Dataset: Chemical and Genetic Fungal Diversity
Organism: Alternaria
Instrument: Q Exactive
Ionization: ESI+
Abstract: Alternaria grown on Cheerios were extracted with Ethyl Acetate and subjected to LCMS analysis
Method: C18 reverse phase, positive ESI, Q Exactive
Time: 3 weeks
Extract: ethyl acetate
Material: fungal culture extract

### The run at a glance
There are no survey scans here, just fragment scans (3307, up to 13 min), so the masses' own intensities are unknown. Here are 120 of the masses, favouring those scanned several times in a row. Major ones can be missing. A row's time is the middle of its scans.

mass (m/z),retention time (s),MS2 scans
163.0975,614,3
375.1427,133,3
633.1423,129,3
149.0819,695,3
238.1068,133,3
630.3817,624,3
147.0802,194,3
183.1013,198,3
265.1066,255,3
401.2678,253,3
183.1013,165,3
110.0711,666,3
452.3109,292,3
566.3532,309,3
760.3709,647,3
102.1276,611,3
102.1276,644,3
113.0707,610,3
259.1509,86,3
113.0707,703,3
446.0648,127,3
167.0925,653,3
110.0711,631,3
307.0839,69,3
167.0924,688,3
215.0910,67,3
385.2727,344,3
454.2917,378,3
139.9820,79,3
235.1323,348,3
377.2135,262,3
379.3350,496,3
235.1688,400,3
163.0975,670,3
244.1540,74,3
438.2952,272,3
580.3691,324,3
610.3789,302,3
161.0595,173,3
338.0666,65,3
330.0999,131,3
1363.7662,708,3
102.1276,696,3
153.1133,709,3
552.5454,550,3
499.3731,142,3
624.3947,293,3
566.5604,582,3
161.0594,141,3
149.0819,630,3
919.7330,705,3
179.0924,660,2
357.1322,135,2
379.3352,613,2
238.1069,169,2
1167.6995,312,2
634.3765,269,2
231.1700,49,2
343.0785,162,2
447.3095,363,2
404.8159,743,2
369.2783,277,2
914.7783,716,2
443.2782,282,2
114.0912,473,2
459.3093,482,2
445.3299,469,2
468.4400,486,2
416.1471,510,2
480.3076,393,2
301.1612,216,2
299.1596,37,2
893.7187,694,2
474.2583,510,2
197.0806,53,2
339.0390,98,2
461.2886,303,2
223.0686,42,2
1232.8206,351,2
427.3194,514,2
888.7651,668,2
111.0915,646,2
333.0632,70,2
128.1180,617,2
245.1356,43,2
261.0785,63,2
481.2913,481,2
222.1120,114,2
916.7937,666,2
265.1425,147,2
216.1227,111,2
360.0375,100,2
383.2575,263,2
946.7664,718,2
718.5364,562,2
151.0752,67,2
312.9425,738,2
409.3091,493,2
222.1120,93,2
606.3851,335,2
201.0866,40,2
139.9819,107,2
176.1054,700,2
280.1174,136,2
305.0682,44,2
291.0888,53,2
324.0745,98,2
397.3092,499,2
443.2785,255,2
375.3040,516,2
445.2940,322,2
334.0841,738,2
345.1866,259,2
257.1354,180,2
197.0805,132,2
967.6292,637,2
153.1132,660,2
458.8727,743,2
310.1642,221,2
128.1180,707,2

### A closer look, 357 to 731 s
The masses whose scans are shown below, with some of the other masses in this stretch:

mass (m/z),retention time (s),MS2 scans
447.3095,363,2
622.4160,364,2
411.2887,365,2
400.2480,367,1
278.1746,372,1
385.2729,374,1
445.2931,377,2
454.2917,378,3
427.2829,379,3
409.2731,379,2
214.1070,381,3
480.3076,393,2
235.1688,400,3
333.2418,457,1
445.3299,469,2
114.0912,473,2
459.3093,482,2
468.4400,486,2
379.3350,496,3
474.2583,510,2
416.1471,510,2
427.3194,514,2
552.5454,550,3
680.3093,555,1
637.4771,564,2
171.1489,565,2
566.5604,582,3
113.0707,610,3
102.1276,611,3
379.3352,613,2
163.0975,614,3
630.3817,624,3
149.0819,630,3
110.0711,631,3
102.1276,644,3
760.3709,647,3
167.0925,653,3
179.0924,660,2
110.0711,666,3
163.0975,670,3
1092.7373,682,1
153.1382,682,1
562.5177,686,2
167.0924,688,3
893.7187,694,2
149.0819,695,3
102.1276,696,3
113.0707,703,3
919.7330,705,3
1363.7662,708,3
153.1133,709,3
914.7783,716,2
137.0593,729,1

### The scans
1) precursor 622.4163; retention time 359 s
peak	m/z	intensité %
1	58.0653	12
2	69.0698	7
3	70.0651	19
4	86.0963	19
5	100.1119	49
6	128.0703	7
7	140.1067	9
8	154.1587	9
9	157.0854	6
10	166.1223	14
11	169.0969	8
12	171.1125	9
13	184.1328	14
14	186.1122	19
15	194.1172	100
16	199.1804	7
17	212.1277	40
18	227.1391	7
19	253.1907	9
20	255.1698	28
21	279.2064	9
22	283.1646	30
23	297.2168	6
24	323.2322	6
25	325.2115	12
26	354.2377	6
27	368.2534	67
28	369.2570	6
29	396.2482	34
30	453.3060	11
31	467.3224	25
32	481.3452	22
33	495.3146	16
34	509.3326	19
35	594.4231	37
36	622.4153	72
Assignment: Likely formula C32H55N5O7 ([M+H]+, ion C32H56N5O7+). Confidence 1.00. Likely class: Peptidomimetics.
Peak formulas, by exact mass: 58.0653 C3H8N+; 69.0698 C5H9+; 70.0651 C4H8N+; 86.0963 C5H12N+; 100.1119 C6H14N+; 128.0703 C6H10NO2+; 140.1067 C8H14NO+; 154.1587 C10H20N+; 157.0854 C8H13O3+; 166.1223 C10H16NO+; 169.0969 C8H13N2O2+; 171.1125 C8H15N2O2+; 184.1328 C10H18NO2+; 186.1122 C9H16NO3+; 194.1172 C11H16NO2+; 199.1804 C11H23N2O+; 212.1277 C11H18NO3+; 227.1391 C11H19N2O3+; 253.1907 C14H25N2O2+; 255.1698 C13H23N2O3+; 279.2064 C16H27N2O2+; 283.1646 C14H23N2O4+; 297.2168 C16H29N2O3+; 323.2322 C18H31N2O3+; 325.2115 C17H29N2O4+; 354.2377 C18H32N3O4+; 368.2534 C19H34N3O4+; 396.2482 C20H34N3O5+; 453.3060 C23H41N4O5+; 467.3224 C24H43N4O5+; 509.3326 C26H45N4O6+; 594.4231 C31H56N5O6+ loss of CO; 622.4153 C32H56N5O7+ (precursor)

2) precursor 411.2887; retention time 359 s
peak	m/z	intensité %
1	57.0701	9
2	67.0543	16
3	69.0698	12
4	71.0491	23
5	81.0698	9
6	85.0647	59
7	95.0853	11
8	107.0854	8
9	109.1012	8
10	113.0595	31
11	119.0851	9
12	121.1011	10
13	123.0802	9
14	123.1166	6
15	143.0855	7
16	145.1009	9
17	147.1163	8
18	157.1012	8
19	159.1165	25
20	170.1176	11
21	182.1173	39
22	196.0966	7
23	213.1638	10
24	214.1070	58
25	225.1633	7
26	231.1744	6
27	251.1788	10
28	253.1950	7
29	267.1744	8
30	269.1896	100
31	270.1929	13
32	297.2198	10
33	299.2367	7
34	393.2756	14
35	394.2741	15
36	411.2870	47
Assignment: Composition C27H39O3+; not identified further. Confidence 1.00. Likely class: Steroids and steroid derivatives.
Peak formulas, by exact mass: 57.0701 C4H9+; 67.0543 C5H7+; 69.0698 C5H9+; 71.0491 C4H7O+; 81.0698 C6H9+; 85.0647 C5H9O+; 95.0853 C7H11+; 107.0854 C8H11+; 109.1012 C8H13+; 113.0595 C6H9O2+; 119.0851 C9H11+; 121.1011 C9H13+; 123.0802 C8H11O+; 123.1166 C9H15+; 143.0855 C11H11+; 145.1009 C11H13+; 147.1163 C11H15+; 157.1012 C12H13+; 159.1165 C12H15+; 213.1638 C16H21+; 225.1633 C17H21+; 231.1744 C16H23O+; 251.1788 C19H23+; 253.1950 C19H25+; 267.1744 C19H23O+; 269.1896 C19H25O+; 297.2198 C21H29O+; 299.2367 C21H31O+; 411.2870 C27H39O3+ (precursor)

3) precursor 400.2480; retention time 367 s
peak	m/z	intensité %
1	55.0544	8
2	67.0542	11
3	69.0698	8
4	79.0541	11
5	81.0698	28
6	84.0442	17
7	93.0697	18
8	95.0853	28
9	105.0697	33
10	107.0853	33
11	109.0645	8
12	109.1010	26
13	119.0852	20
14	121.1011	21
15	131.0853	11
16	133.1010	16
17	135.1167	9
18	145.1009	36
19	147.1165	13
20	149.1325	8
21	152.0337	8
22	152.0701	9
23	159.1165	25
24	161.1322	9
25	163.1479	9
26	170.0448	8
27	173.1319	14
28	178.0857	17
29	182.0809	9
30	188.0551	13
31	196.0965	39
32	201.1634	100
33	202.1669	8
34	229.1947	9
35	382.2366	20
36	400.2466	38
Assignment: Tentative: Altersetin (C24H33NO4, [M+H]+), CC=CC=CC1C=CC2CC(C)CCC2C1(C)C(O)=C1C(=O)C(C(C)O)N=C1O, or a close isomer. The isomer CC=CC=CC1C=CC2CC(C)CCC2C1(C)C(=O)c1c(O)[nH]c(C(C)O)c1O fits about as well.
Peak formulas, by exact mass: 79.0541 C6H7+; 81.0698 C6H9+; 84.0442 C4H6NO+; 93.0697 C7H9+; 95.0853 C7H11+; 105.0697 C8H9+; 107.0853 C8H11+; 109.1010 C8H13+; 119.0852 C9H11+; 121.1011 C9H13+; 131.0853 C10H11+; 133.1010 C10H13+; 145.1009 C11H13+; 147.1165 C11H15+; 152.0337 C7H6NO3+; 152.0701 C8H10NO2+; 159.1165 C12H15+; 161.1322 C12H17+; 163.1479 C12H19+; 170.0448 C7H8NO4+; 173.1319 C13H17+; 178.0857 C10H12NO2+; 182.0809 C9H12NO3+; 196.0965 C10H14NO3+; 201.1634 C15H21+; 382.2366 C24H32NO3+ loss of H2O; 400.2466 C24H34NO4+ (precursor)

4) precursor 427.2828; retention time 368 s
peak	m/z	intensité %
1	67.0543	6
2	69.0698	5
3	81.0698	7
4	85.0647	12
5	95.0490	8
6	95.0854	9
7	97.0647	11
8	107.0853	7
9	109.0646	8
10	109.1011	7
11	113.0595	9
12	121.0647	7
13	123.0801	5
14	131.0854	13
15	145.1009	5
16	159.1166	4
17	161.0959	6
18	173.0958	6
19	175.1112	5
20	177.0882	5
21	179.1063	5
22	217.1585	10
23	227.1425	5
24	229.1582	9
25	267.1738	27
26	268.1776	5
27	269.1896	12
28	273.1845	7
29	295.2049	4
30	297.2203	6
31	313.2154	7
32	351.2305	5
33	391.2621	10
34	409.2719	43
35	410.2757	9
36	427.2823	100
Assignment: Composition C27H39O4+; not identified further. Confidence 0.99. Likely class: Steroids and steroid derivatives.
Peak formulas, by exact mass: 67.0543 C5H7+; 69.0698 C5H9+; 81.0698 C6H9+; 85.0647 C5H9O+; 95.0490 C6H7O+; 95.0854 C7H11+; 97.0647 C6H9O+; 107.0853 C8H11+; 109.0646 C7H9O+; 109.1011 C8H13+; 113.0595 C6H9O2+; 121.0647 C8H9O+; 123.0801 C8H11O+; 131.0854 C10H11+; 145.1009 C11H13+; 159.1166 C12H15+; 161.0959 C11H13O+; 173.0958 C12H13O+; 175.1112 C12H15O+; 179.1063 C11H15O2+; 217.1585 C15H21O+; 227.1425 C16H19O+; 229.1582 C16H21O+; 267.1738 C19H23O+; 269.1896 C19H25O+; 273.1845 C18H25O2+; 295.2049 C21H27O+; 297.2203 C21H29O+; 313.2154 C21H29O2+; 351.2305 C24H31O2+ loss of C3H8O2; 391.2621 C27H35O2+ loss of 2 H2O; 409.2719 C27H37O3+ loss of H2O; 427.2823 C27H39O4+ (precursor)

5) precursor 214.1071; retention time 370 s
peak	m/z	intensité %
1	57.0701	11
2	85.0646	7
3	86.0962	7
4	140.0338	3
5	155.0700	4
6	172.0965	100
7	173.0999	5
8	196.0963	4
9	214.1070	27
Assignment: Composition C10H16NO4+; not identified further. Confidence 1.00.
Peak formulas, by exact mass: 57.0701 C4H9+; 85.0646 C5H9O+; 86.0962 C5H12N+; 155.0700 C8H11O3+ loss of C2H5NO; 172.0965 C8H14NO3+ loss of C2H2O; 196.0963 C10H14NO3+ loss of H2O; 214.1070 C10H16NO4+ (precursor)

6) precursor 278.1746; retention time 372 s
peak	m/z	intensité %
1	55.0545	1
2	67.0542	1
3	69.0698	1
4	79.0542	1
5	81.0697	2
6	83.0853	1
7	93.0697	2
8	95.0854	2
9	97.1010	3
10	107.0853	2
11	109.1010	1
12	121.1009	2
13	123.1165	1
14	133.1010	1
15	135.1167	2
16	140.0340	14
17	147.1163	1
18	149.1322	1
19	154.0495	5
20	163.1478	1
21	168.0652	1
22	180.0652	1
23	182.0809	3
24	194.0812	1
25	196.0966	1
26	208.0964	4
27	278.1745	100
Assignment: Likely formula C16H23NO3 ([M+H]+, ion C16H24NO3+). Confidence 0.90.
Peak formulas, by exact mass: 55.0545 C4H7+; 67.0542 C5H7+; 69.0698 C5H9+; 79.0542 C6H7+; 81.0697 C6H9+; 83.0853 C6H11+; 93.0697 C7H9+; 95.0854 C7H11+; 97.1010 C7H13+; 107.0853 C8H11+; 109.1010 C8H13+; 121.1009 C9H13+; 123.1165 C9H15+; 133.1010 C10H13+; 135.1167 C10H15+; 140.0340 C6H6NO3+; 147.1163 C11H15+; 149.1322 C11H17+; 154.0495 C7H8NO3+; 168.0652 C8H10NO3+; 180.0652 C9H10NO3+ loss of C7H14; 182.0809 C9H12NO3+ loss of C7H12; 194.0812 C10H12NO3+ loss of C6H12; 208.0964 C11H14NO3+ loss of C5H10; 278.1745 C16H24NO3+ (precursor)
Ranked candidates for C16H23NO3 [M+H]+: 0.33 Cordypyridone B, C=CC1(C)CC(C)CC(C)C1c1c(O)ccn(O)c1=O; 0.16 CC1CC(C)C2c3c(ccn(O)c3=O)OC(C)C2(C)C1; 0.12 C=CCC1CC(C)CC(C)C1c1c(O)ccn(O)c1=O; 0.10 Hypocrellutin A, CC1CC(C)C2c3c(ccn(O)c3=O)OC(C)(C1)C2C; 0.29 none of these

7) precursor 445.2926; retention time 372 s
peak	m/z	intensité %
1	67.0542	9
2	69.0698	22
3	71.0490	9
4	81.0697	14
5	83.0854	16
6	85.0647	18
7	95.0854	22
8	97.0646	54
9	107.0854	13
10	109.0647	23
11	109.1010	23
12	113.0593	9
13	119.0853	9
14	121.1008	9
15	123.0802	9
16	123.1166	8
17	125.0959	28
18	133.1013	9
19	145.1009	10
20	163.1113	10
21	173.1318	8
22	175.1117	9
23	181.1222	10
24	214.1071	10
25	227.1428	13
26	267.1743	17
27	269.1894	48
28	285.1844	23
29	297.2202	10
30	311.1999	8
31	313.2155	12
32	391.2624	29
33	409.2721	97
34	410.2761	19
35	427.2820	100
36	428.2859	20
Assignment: Best ion formula, uncertain: C27H41O5+. Confidence 0.51.
Peak formulas, by exact mass: 67.0542 C5H7+; 69.0698 C5H9+; 71.0490 C4H7O+; 81.0697 C6H9+; 83.0854 C6H11+; 85.0647 C5H9O+; 95.0854 C7H11+; 97.0646 C6H9O+; 107.0854 C8H11+; 109.0647 C7H9O+; 109.1010 C8H13+; 113.0593 C6H9O2+; 119.0853 C9H11+; 121.1008 C9H13+; 123.0802 C8H11O+; 123.1166 C9H15+; 125.0959 C8H13O+; 133.1013 C10H13+; 145.1009 C11H13+; 163.1113 C11H15O+; 173.1318 C13H17+; 175.1117 C12H15O+; 181.1222 C11H17O2+; 227.1428 C16H19O+; 267.1743 C19H23O+; 269.1894 C19H25O+; 285.1844 C19H25O2+; 297.2202 C21H29O+; 311.1999 C21H27O2+; 313.2155 C21H29O2+; 391.2624 C27H35O2+ loss of 3 H2O; 409.2721 C27H37O3+ loss of 2 H2O; 427.2820 C27H39O4+ loss of H2O

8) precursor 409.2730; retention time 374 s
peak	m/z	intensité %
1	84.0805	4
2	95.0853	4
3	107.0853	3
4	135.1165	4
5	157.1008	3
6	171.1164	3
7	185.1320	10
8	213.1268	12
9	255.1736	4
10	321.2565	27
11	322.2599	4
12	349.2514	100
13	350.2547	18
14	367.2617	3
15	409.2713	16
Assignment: Composition C27H37O3+; not identified further. Confidence 0.96.
Peak formulas, by exact mass: 135.1165 C10H15+; 185.1320 C14H17+; 213.1268 C15H17O+; 321.2565 C24H33+ loss of C3H4O3; 349.2514 C25H33O+ loss of C2H4O2; 409.2713 C27H37O3+ (precursor)

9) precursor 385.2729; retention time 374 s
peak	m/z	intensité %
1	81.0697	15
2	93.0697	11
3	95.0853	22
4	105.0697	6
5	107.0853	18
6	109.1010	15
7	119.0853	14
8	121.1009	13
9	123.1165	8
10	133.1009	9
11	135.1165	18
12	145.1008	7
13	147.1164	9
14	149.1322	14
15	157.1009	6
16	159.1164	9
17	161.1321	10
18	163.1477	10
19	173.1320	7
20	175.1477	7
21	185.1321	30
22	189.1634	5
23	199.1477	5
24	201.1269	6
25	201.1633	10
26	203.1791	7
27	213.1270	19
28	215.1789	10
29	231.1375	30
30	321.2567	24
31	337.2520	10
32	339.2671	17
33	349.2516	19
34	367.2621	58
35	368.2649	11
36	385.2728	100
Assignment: Composition C25H37O3+; not identified further. Confidence 1.00.
Peak formulas, by exact mass: 81.0697 C6H9+; 93.0697 C7H9+; 95.0853 C7H11+; 105.0697 C8H9+; 107.0853 C8H11+; 109.1010 C8H13+; 119.0853 C9H11+; 121.1009 C9H13+; 123.1165 C9H15+; 133.1009 C10H13+; 135.1165 C10H15+; 145.1008 C11H13+; 147.1164 C11H15+; 149.1322 C11H17+; 157.1009 C12H13+; 159.1164 C12H15+; 161.1321 C12H17+; 163.1477 C12H19+; 173.1320 C13H17+; 175.1477 C13H19+; 185.1321 C14H17+; 189.1634 C14H21+; 199.1477 C15H19+; 201.1269 C14H17O+; 201.1633 C15H21+; 203.1791 C15H23+; 213.1270 C15H17O+; 215.1789 C16H23+; 231.1375 C15H19O2+; 321.2567 C24H33+ loss of CH2O2 + H2O; 337.2520 C24H33O+ loss of CH4O2; 339.2671 C24H35O+ loss of CH2O2; 349.2516 C25H33O+ loss of 2 H2O; 367.2621 C25H35O2+ loss of H2O; 385.2728 C25H37O3+ (precursor)

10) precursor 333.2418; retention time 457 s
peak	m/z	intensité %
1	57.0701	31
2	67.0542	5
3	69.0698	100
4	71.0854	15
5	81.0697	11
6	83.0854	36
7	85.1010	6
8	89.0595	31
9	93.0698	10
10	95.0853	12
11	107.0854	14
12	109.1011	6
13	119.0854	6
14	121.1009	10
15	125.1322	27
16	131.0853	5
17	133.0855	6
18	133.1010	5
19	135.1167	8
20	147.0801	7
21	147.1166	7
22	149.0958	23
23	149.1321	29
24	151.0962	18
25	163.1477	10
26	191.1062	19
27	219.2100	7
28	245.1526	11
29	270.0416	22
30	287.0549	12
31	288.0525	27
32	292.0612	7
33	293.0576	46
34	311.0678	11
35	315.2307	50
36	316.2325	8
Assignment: Likely formula C21H32O3 ([M+H]+, ion C21H33O3+). Confidence 0.86.
Peak formulas, by exact mass: 57.0701 C4H9+; 67.0542 C5H7+; 69.0698 C5H9+; 71.0854 C5H11+; 81.0697 C6H9+; 83.0854 C6H11+; 85.1010 C6H13+; 93.0698 C7H9+; 95.0853 C7H11+; 107.0854 C8H11+; 109.1011 C8H13+; 119.0854 C9H11+; 121.1009 C9H13+; 125.1322 C9H17+; 131.0853 C10H11+; 133.1010 C10H13+; 135.1167 C10H15+; 147.0801 C10H11O+; 147.1166 C11H15+; 149.0958 C10H13O+; 149.1321 C11H17+; 163.1477 C12H19+; 191.1062 C12H15O2+; 219.2100 C16H27+; 245.1526 C16H21O2+ loss of C5H12O; 315.2307 C21H31O2+ loss of H2O
Ranked candidates for C21H32O3 [M+H]+: 0.16 Camphosterol A, CC(C=CC(C)C1CCC2C3=CC(=O)OC3CCC21C)C(C)CO; 0.12 Demethylincisterol A3, CC(C)C(C)C=CC(C)C1CCC2C3=CC(=O)OC3(O)CCC21C; 0.06 Fusariumin C, CCC(C)C(C)C=CC(C)C1CCC2=C(C(=O)O)C(=O)CCC21C; 0.05 CC1C(=O)OC2OC(C)C3CCC(C4(C)CCCC(C)(C)C4)=C1C23; 0.05 CC=C1C(C2(C)CCCC(C)(C)C2)=CCC2COC(OC(C)=O)C12; 0.56 none of these

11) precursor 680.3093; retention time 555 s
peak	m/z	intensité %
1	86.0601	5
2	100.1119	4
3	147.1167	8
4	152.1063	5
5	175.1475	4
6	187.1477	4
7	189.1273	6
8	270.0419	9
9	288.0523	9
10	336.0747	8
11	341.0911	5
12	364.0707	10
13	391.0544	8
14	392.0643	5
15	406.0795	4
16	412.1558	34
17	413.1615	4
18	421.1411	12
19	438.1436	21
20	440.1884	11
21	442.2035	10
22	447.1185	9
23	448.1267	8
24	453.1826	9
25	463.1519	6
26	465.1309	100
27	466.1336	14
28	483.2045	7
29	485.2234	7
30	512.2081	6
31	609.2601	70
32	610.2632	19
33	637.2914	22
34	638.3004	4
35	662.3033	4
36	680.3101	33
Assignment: By mass alone: 152.1063 C9H14NO+, 147.1167 C11H15+. No confident formula. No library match.

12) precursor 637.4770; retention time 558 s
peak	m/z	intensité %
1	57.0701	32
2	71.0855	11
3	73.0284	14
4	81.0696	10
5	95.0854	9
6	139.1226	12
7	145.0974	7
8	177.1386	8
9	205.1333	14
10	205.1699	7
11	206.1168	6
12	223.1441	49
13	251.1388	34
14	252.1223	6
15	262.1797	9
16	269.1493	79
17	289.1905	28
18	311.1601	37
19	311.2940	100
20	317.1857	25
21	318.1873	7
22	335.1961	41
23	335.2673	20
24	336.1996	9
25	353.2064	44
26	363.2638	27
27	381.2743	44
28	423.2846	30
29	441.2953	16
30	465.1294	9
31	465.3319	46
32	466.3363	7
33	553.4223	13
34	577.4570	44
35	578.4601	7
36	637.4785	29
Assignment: Best ion formula, uncertain: C39H66NaO5+. Another ion of the same compound would help confirm this.

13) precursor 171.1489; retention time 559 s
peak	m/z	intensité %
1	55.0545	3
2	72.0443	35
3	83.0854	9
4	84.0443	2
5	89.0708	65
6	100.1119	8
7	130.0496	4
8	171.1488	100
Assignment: Likely formula C9H18N2O ([M+H]+, ion C9H19N2O+). Confidence 0.88.
Peak formulas, by exact mass: 55.0545 C4H7+; 72.0443 C3H6NO+ loss of C6H13N; 83.0854 C6H11+ loss of C3H8N2O; 89.0708 C3H9N2O+ loss of C6H10; 100.1119 C6H14N+ loss of C3H5NO; 171.1488 C9H19N2O+ (precursor)
Ranked candidates for C9H18N2O [M+H]+: 0.27 3-Cyclohexyl-1,1-dimethylurea, CN(C)C(=O)NC1CCCCC1; 0.73 none of these

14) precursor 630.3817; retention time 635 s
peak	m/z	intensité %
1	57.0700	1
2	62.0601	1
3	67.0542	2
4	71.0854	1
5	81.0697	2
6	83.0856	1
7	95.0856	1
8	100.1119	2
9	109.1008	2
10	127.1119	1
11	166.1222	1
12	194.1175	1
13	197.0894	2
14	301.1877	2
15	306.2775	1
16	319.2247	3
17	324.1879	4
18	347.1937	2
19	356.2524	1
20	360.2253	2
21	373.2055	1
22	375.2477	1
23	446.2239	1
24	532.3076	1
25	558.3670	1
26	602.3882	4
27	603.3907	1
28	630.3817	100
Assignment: Likely formula C31H53N5O7 ([M+Na]+, ion C31H53N5NaO7+). Confidence 0.99.
Peak formulas, by exact mass: 57.0700 C4H9+; 62.0601 C2H8NO+; 67.0542 C5H7+; 71.0854 C5H11+; 81.0697 C6H9+; 83.0856 C6H11+; 95.0856 C7H11+; 100.1119 C6H14N+; 109.1008 C8H13+; 127.1119 C8H15O+; 166.1222 C10H16NO+; 194.1175 C11H16NO2+; 197.0894 C7H14N2NaO3+; 301.1877 C16H26N2NaO2+; 347.1937 C17H28N2NaO4+; 360.2253 C18H31N3NaO3+; 373.2055 C14H30N4NaO6+; 375.2477 C18H35N2O6+; 446.2239 C21H33N3NaO6+; 602.3882 C30H53N5NaO6+ loss of CO; 630.3817 C31H53N5NaO7+ (precursor)
Ranked candidates for C31H53N5O7 [M+Na]+: 0.11 CCC(C)C1NC(=O)C2CCCN2C(=O)C(C(C)CC)OC(=O)CCNC(=O)C(C)N(C)C(=O)C(C(C)CC)N(C)C1=O; 0.09 CCC(C)C1N=C(O)C2CCCN2C(=O)C(CC(C)C)OC(=O)CCN=C(O)C(C)N(C)C(=O)C(C(C)CC)N(C)C1=O; 0.04 CCCC1OC(=O)CCNC(=O)C(C)N(C)C(=O)C(C(C)CC)N(C)C(=O)C(C(C)CC)NC(=O)C2C(C)CCN2C1=O (in silico); 0.76 none of these

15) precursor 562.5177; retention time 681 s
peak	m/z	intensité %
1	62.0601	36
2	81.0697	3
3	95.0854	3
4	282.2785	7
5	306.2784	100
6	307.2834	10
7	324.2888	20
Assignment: Likely formula C36H67NO3 ([M+H]+, ion C36H68NO3+). Confidence 0.78. Likely class: Fatty Acyls.
Peak formulas, by exact mass: 62.0601 C2H8NO+; 282.2785 C18H36NO+; 306.2784 C20H36NO+; 324.2888 C20H38NO2+
Ranked candidates for C36H67NO3 [M+H]+: 0.15 CCCCCC=CCC=CCCCCCCCC(=O)NCCOC(=O)CCCCCCCCCCCCCCC (in silico); 0.07 N-hexadecanoyl-N-(2-hydroxyethyl)octadeca-9,12-dienamide, CCCCCC=CCC=CCCCCCCCC(=O)N(CCO)C(=O)CCCCCCCCCCCCCCC; 0.06 2-(hexadecanoylamino)ethyl (9Z,12Z)-octadeca-9,12-dienoate, CCCCCC=CCC=CCCCCCCCC(=O)OCCNC(=O)CCCCCCCCCCCCCCC; 0.72 none of these

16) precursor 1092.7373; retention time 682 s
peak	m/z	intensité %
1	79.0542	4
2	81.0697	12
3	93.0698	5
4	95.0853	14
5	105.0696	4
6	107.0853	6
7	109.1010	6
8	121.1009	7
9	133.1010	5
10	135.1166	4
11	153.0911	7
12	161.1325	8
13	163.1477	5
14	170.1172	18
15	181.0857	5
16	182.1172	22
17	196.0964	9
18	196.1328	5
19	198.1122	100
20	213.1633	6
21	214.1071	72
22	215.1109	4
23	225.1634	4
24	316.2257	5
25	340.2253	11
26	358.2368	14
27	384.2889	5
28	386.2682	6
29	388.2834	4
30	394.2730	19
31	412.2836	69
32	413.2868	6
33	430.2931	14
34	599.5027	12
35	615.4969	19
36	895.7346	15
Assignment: By mass alone: 170.1172 C9H16NO2+, 163.1477 C12H19+, 161.1325 C12H17+, 153.0911 C9H13O2+, 121.1009 C9H13+, 109.1010 C8H13+, 107.0853 C8H11+, 95.0853 C7H11+, 93.0698 C7H9+, 81.0697 C6H9+. No confident formula. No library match.

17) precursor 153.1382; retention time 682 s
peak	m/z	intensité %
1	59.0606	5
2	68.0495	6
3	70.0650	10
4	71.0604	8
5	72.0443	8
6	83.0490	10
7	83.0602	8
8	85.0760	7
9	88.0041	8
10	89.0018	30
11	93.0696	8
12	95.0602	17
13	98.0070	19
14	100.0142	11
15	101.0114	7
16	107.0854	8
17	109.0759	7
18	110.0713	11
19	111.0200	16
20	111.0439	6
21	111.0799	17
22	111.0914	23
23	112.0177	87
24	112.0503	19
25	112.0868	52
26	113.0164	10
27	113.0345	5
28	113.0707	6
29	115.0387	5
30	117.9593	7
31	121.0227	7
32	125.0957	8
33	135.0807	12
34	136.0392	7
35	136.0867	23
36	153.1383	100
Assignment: Composition C9H17N2+; not identified further. Another ion of the same compound would help confirm this. Much of the strong signal is not assigned to this ion.

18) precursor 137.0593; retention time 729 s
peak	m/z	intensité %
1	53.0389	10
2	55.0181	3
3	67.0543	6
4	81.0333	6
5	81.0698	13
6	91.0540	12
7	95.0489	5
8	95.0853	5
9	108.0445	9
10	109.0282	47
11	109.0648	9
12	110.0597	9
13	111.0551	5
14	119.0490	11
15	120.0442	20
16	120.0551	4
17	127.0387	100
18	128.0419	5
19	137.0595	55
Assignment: Composition C8H9O2+; not identified further.

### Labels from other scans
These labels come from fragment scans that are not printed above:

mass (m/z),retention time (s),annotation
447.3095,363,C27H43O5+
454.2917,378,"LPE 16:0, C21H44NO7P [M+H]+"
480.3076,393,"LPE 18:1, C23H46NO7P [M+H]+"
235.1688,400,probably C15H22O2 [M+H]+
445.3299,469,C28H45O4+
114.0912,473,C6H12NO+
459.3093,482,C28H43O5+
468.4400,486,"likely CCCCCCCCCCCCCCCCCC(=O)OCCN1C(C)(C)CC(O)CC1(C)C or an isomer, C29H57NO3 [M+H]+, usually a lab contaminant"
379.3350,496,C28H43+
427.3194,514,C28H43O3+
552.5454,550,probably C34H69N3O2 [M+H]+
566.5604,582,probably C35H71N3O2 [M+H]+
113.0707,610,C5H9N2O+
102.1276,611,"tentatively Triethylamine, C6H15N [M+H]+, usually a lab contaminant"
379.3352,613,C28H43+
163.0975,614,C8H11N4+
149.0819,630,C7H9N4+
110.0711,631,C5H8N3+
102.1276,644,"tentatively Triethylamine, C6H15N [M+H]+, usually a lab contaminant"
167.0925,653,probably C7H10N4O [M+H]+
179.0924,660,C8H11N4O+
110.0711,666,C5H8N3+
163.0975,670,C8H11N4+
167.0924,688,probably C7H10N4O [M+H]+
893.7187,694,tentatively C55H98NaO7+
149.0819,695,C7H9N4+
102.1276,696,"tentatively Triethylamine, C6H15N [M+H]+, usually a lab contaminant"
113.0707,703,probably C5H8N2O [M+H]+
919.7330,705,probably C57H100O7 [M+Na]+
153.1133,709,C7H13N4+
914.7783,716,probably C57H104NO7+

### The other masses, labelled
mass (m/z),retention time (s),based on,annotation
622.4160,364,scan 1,probably C32H55N5O7 [M+H]+
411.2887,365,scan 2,C27H39O3+
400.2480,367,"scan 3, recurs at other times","tentatively Altersetin or an isomer, C24H33NO4 [M+H]+ (perhaps background, or a peak's tail)"
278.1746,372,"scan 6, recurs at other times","probably C16H23NO3 [M+H]+ (perhaps background, or a peak's tail)"
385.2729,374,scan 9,C25H37O3+
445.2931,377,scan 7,tentatively C27H41O5+
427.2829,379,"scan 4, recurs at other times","C27H39O4+ (perhaps background, or a peak's tail)"
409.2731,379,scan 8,C27H37O3+
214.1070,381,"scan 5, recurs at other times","C10H16NO4+ (perhaps background, or a peak's tail)"
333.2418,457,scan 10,probably C21H32O3 [M+H]+
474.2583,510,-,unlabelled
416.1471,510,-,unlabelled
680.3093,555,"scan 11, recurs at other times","unlabelled (perhaps background, or a peak's tail)"
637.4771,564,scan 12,tentatively C39H66NaO5+
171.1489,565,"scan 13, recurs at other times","probably C9H18N2O [M+H]+ (perhaps background, or a peak's tail)"
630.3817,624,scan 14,probably C31H53N5O7 [M+Na]+
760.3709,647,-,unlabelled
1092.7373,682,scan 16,unlabelled
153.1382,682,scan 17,probably C9H17N2+ (the spectrum may be mixed)
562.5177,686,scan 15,probably C36H67NO3 [M+H]+
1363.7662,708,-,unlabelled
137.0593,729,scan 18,probably C8H9O2+